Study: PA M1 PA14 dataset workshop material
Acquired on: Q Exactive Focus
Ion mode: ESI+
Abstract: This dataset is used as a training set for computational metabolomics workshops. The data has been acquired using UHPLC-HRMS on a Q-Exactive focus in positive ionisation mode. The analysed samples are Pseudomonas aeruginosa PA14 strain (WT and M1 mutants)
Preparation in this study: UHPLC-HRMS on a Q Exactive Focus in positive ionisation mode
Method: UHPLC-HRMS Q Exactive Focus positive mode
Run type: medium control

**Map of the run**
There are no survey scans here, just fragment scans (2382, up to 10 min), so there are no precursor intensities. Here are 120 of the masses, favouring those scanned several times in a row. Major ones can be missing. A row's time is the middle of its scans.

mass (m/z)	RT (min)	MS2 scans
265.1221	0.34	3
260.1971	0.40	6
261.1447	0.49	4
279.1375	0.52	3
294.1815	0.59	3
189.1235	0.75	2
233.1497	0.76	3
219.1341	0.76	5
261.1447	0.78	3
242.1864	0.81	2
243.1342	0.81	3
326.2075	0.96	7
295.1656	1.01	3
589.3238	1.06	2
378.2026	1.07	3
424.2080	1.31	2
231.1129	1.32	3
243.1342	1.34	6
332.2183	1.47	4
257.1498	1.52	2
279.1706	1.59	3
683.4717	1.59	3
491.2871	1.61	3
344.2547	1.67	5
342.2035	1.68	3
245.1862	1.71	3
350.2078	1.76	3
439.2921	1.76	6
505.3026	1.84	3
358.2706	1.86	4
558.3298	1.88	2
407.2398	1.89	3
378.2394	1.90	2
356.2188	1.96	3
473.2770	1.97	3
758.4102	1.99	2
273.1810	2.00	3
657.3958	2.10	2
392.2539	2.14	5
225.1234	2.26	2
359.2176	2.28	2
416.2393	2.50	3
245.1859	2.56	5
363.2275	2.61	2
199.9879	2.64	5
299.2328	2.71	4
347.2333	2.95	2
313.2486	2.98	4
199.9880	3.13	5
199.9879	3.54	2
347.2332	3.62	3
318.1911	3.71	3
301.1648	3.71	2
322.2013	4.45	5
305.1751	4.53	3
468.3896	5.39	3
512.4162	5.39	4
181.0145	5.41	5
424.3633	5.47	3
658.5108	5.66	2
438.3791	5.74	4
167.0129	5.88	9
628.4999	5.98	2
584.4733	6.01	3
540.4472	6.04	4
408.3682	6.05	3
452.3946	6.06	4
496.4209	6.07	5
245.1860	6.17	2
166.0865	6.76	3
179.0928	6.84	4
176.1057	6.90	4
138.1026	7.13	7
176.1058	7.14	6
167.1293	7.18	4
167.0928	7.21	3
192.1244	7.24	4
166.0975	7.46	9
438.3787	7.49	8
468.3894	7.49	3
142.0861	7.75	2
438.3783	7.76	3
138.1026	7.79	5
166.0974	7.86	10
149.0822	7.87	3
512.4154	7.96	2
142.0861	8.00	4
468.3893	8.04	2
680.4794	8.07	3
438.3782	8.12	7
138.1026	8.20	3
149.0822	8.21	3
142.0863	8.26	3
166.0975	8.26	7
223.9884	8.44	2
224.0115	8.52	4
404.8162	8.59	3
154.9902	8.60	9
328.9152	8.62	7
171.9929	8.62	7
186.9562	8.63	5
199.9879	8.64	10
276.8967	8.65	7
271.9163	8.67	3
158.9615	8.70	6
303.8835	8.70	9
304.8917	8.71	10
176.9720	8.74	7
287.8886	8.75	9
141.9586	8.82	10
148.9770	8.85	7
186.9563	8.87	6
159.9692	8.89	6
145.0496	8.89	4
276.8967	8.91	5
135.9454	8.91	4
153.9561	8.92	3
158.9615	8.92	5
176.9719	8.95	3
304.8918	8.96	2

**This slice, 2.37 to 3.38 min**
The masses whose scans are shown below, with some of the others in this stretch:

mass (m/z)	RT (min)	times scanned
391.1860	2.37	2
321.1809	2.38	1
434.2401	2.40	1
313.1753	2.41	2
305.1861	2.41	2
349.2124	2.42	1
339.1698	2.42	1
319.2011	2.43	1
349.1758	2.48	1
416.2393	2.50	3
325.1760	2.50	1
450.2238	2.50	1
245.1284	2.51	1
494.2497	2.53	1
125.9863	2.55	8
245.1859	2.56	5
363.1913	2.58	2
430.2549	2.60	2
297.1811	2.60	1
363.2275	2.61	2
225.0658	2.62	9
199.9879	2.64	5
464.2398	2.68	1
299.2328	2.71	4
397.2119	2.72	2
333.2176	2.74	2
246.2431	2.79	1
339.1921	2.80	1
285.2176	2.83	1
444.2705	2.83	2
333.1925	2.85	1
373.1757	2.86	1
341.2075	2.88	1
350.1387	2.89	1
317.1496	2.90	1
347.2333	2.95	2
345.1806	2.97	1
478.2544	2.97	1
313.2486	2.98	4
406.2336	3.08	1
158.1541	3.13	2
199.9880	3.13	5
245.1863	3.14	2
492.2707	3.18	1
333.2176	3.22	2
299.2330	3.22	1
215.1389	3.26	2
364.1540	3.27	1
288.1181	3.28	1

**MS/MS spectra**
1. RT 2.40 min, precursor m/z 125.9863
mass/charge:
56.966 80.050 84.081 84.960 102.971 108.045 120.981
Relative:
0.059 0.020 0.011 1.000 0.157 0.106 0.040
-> Probably not a sample metabolite as such: calcium adduct ion, CaC3H4NO2+. Estimated probability 0.65.

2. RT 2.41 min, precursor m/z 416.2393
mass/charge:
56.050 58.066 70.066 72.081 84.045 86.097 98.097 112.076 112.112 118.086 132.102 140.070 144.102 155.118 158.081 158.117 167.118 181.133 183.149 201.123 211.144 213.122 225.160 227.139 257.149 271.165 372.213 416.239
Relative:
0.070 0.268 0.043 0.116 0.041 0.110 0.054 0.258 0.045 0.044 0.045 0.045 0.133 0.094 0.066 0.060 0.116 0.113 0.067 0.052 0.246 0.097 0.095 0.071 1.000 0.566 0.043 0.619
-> C19H34N3O7+; most likely C19H33N3O7 as [M+H]+. No structure assigned.

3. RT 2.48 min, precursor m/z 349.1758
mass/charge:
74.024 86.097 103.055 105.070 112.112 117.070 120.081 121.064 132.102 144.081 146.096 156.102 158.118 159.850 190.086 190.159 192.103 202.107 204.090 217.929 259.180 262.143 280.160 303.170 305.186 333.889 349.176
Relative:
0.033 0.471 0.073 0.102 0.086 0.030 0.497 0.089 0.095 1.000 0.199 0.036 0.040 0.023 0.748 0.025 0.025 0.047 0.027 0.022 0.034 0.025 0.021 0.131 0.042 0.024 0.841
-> Neutral losses: CH2O2 to 303.170, C8H13NO5 to 146.096. Fragment formulas: 190.086 C11H12NO2+, 146.096 C10H12N+, 144.081 C10H10N+, 120.081 C8H10N+, 105.070 C8H9+, 86.097 C5H12N+. C18H25N2O5+; most likely C18H24N2O5 as [M+H]+. No structure assigned. Estimated probability 0.75. Likely class: Carboxylic acids and derivatives.

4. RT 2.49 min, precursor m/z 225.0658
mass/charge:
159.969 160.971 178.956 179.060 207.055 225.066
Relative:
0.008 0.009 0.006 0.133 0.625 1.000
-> Neutral losses: H2O to 207.055, CH2O2 to 179.060. Assigned product ions: 207.055 C13H7N2O+, 179.060 C12H7N2+. Likely phenazine-1-carboxylic acid, O=C(O)c1cccc2nc3ccccc3nc12 (C13H8N2O2, [M+H]+). Estimated probability 0.90. Likely class: Diazanaphthalenes.
Ranked candidates for C13H8N2O2 [M+H]+:
- phenazine-1-carboxylic acid, O=C(O)c1cccc2nc3ccccc3nc12: 0.90
- none of these: 0.10

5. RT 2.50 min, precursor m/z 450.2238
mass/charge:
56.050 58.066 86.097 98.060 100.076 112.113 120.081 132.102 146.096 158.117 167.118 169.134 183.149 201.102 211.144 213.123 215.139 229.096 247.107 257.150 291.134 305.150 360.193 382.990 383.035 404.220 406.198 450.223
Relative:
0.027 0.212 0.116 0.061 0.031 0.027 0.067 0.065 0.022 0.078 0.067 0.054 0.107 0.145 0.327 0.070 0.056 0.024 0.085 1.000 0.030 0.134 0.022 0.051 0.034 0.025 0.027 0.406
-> Fragment formulas: 257.150 C12H21N2O4+, 211.144 C11H19N2O2+, 201.102 C12H13N2O+, 58.066 C3H8N+. Tentative composition C22H32N3O7+. Estimated probability 0.66. Likely class: Carboxylic acids and derivatives.

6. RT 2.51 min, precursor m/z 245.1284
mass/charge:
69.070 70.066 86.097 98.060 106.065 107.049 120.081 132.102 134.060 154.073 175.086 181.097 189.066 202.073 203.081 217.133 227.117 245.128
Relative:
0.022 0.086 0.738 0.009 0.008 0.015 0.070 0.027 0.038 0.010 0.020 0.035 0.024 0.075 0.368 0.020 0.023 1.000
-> Neutral losses: C3H6 to 203.081. Assigned ions: 203.081 C11H11N2O2+, 86.097 C5H12N+. Tentatively cyclo(L-Phe-D-Pro), O=C1NC(Cc2ccccc2)C(=O)N2CCCC12 or a related isomer (C14H16N2O2, [M+H]+). Estimated probability 0.53.

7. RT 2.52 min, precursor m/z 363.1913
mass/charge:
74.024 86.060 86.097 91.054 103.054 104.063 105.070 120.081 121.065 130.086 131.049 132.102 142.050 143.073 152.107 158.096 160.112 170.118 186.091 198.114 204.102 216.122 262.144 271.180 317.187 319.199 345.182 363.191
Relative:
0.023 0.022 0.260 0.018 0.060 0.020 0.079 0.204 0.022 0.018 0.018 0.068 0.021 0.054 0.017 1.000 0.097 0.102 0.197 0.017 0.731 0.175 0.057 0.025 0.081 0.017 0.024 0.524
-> Fragment formulas: 204.102 C12H14NO2+, 158.096 C11H12N+. C19H27N2O5+; most likely C19H26N2O5 as [M+H]+. No structure assigned. Estimated probability 0.85. Likely class: Carboxylic acids and derivatives.

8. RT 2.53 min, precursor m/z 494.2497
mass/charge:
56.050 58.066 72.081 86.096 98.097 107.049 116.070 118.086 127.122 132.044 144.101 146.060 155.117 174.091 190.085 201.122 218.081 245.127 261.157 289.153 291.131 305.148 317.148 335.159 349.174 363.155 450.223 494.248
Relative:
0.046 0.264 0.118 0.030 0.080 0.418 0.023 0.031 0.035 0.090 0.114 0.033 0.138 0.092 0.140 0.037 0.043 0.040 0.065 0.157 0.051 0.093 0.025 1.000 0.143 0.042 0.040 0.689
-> Fragments with one fitting formula: 107.049 C7H7O+, 98.097 C6H12N+, 72.081 C4H10N+. No formula scored well. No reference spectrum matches.

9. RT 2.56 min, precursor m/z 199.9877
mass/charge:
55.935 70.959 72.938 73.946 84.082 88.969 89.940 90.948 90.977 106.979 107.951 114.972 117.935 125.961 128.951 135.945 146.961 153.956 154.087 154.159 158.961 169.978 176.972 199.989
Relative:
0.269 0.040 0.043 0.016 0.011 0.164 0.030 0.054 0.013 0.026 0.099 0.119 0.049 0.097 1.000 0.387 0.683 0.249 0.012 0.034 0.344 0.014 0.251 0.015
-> Likely inorganic or metal-containing ion. Estimated probability 0.80.

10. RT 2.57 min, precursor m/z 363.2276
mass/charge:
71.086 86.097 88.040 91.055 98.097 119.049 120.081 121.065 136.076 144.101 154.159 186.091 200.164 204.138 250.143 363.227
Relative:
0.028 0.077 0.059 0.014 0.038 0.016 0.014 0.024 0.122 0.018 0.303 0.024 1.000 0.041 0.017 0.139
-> Fragments: 204.138 C13H18NO+, 200.164 C11H22NO2+, 154.159 C10H20N+, 136.076 C8H10NO+, 88.040 C3H6NO2+, 86.097 C5H12N+. Tentative composition C20H31N2O4+. Estimated probability 0.82.

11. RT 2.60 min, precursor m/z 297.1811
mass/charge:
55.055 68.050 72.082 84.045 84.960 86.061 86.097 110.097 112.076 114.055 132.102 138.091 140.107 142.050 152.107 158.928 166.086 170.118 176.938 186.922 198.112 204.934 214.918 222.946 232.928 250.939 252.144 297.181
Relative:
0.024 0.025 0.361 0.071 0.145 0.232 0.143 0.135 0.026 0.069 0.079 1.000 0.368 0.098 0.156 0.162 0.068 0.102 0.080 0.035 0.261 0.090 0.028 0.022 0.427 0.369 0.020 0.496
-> Tentative composition C15H25N2O4+. The call may need more than this one scan. Estimated probability 0.79.

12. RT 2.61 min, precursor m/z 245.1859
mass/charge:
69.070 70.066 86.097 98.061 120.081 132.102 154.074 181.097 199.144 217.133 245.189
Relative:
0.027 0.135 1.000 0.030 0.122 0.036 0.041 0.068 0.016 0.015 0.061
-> C12H25N2O3+; most likely C12H24N2O3 as [M+H]+. No structure assigned. Estimated probability 1.00. Likely class: Carboxylic acids and derivatives.

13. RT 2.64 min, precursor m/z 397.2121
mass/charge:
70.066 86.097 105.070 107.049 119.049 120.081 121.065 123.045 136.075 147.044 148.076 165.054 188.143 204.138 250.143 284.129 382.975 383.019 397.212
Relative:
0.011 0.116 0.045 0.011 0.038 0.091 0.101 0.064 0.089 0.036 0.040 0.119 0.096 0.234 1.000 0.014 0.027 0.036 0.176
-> Tentative composition C23H29N2O4+.

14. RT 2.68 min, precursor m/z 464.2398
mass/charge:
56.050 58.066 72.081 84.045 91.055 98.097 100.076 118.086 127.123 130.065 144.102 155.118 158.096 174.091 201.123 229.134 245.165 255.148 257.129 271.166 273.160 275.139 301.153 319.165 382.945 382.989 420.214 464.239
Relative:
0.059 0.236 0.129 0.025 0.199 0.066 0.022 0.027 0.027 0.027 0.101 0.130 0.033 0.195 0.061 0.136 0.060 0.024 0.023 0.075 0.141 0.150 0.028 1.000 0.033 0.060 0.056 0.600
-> Assigned product ions: 319.165 C17H23N2O4+, 58.066 C3H8N+. C23H34N3O7+; most likely C23H33N3O7 as [M+H]+. No structure assigned. Estimated probability 0.74.

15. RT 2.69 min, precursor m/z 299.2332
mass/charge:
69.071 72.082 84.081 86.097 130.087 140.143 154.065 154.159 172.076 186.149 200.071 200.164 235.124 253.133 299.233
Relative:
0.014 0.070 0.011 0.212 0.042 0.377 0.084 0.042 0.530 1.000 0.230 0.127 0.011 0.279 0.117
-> Tentative composition C16H31N2O3+. The call may need more than this one scan. Estimated probability 0.76.
Ranked candidates for C16H30N2O3 [M+H]+:
- CC(C)CC(NC(=O)C(C(C)C)N1CCCCC1)C(=O)O: 0.05
- CCC(C)C(NC(=O)C(C(C)C)N1CCCCC1)C(=O)O (in silico): 0.05
- none of these: 0.90

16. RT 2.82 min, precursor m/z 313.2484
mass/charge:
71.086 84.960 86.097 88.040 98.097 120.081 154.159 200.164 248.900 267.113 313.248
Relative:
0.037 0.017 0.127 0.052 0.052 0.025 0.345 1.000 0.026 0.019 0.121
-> Assigned ions: 200.164 C11H22NO2+, 154.159 C10H20N+, 86.097 C5H12N+. Tentative composition C17H33N2O3+. Estimated probability 0.90.

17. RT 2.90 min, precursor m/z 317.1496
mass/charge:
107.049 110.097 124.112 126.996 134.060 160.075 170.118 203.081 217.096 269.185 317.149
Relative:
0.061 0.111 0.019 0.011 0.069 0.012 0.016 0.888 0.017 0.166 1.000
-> Candidate ion formulas, none certain: C17H21N2O4+ 0.87. Top candidate: [M+H]+ of C17H20N2O4. Under C17H21N2O4+: assigned ions: 203.081 C11H11N2O2+, 134.060 C8H8NO+, 110.097 C7H12N+, 107.049 C7H7O+. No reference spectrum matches.

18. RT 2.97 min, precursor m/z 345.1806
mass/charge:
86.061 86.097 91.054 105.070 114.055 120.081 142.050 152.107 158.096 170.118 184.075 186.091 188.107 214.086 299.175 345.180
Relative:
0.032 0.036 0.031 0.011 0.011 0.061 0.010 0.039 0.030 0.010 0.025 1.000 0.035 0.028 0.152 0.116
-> Neutral losses: CH2O2 to 299.175. Fragments: 186.091 C12H12NO+, 120.081 C8H10N+. C19H25N2O4+; most likely C19H24N2O4 as [M+H]+. No structure assigned. Estimated probability 0.78.

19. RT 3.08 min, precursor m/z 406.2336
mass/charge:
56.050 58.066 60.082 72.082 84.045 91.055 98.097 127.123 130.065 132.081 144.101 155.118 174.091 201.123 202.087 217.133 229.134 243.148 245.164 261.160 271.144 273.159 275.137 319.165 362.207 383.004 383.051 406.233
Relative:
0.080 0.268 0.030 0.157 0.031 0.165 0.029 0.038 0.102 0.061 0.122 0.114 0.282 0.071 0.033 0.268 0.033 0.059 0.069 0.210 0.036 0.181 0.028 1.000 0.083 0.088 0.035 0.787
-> Fragments with one fitting formula: 174.091 C11H12NO+, 132.081 C9H10N+, 130.065 C9H8N+, 91.055 C7H7+. Commonly read as 91.055 (benzyl or tropylium), though other structures fit. No formula scored well. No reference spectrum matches.

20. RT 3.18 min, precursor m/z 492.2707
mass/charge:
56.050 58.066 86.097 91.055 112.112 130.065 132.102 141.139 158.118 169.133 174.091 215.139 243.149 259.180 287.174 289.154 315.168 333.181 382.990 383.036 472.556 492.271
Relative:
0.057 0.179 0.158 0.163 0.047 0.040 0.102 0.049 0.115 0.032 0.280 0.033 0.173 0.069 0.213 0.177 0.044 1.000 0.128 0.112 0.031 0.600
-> Fragments: 333.181 C18H25N2O4+, 243.149 C15H19N2O+, 174.091 C11H12NO+, 91.055 C7H7+, 86.097 C5H12N+, 58.066 C3H8N+. Tentative composition C25H38N3O7+. Estimated probability 0.52.

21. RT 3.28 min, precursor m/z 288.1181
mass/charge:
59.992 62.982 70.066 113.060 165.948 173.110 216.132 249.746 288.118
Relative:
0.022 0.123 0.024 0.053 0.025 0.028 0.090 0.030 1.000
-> Fragments with one fitting formula: 113.060 C6H9O2+, 70.066 C4H8N+. Commonly read as 70.066 (proline immonium), though other structures fit. No formula scored well. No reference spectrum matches.

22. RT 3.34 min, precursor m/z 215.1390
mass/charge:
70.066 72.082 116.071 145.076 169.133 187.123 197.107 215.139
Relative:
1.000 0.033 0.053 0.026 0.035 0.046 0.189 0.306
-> Fragments: 116.071 C5H10NO2+, 70.066 C4H8N+. Tentatively H-Pro-Val-OH, CC(C)C(NC(=O)C1CCCN1)C(=O)O or a related isomer (C10H18N2O3, [M+H]+). Estimated probability 0.53.
Ranked candidates for C10H18N2O3 [M+H]+:
- H-Pro-Val-OH, CC(C)C(NC(=O)C1CCCN1)C(=O)O: 0.38
- none of these: 0.62

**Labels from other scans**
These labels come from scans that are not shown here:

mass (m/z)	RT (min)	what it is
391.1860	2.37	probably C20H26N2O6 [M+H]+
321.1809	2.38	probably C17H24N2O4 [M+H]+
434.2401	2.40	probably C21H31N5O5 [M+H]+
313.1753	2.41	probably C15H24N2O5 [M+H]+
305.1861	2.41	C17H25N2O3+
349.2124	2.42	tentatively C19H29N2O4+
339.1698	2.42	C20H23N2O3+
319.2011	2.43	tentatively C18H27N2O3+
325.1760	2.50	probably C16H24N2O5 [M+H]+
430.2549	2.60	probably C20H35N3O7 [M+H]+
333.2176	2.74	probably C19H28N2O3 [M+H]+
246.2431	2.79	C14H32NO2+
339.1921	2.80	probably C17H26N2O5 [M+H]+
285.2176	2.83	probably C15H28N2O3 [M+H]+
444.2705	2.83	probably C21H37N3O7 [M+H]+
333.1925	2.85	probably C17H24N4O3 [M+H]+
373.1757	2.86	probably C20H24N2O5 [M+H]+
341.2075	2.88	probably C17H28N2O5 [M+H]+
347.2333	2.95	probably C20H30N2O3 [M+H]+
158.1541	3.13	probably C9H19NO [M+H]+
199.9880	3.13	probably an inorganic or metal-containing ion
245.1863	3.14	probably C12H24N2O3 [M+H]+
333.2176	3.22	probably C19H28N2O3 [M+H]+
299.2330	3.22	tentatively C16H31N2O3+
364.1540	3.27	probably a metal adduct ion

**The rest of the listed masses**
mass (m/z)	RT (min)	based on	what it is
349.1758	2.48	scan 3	probably C18H24N2O5 [M+H]+
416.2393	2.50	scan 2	probably C19H33N3O7 [M+H]+
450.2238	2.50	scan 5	tentatively C22H32N3O7+
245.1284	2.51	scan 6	tentatively cyclo(L-Phe-D-Pro) or an isomer, C14H16N2O2 [M+H]+
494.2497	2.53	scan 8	unassigned
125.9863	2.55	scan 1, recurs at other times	probably a calcium adduct ion (perhaps background, or a peak's tail)
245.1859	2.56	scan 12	probably C12H24N2O3 [M+H]+
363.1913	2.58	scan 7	probably C19H26N2O5 [M+H]+
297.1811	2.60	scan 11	tentatively C15H25N2O4+
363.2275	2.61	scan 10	tentatively C20H31N2O4+
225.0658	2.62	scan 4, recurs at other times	likely phenazine-1-carboxylic acid, C13H8N2O2 [M+H]+ (perhaps background, or a peak's tail)
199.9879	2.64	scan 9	probably an inorganic or metal-containing ion
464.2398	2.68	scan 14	probably C23H33N3O7 [M+H]+
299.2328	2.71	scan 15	tentatively C16H31N2O3+
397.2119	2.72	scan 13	tentatively C23H29N2O4+
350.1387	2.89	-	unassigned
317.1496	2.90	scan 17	unassigned
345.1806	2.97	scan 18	probably C19H24N2O4 [M+H]+
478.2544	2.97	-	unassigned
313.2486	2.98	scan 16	tentatively C17H33N2O3+
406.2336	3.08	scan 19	unassigned
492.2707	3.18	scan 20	tentatively C25H38N3O7+
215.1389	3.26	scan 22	tentatively H-Pro-Val-OH or an isomer, C10H18N2O3 [M+H]+
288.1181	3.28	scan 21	unassigned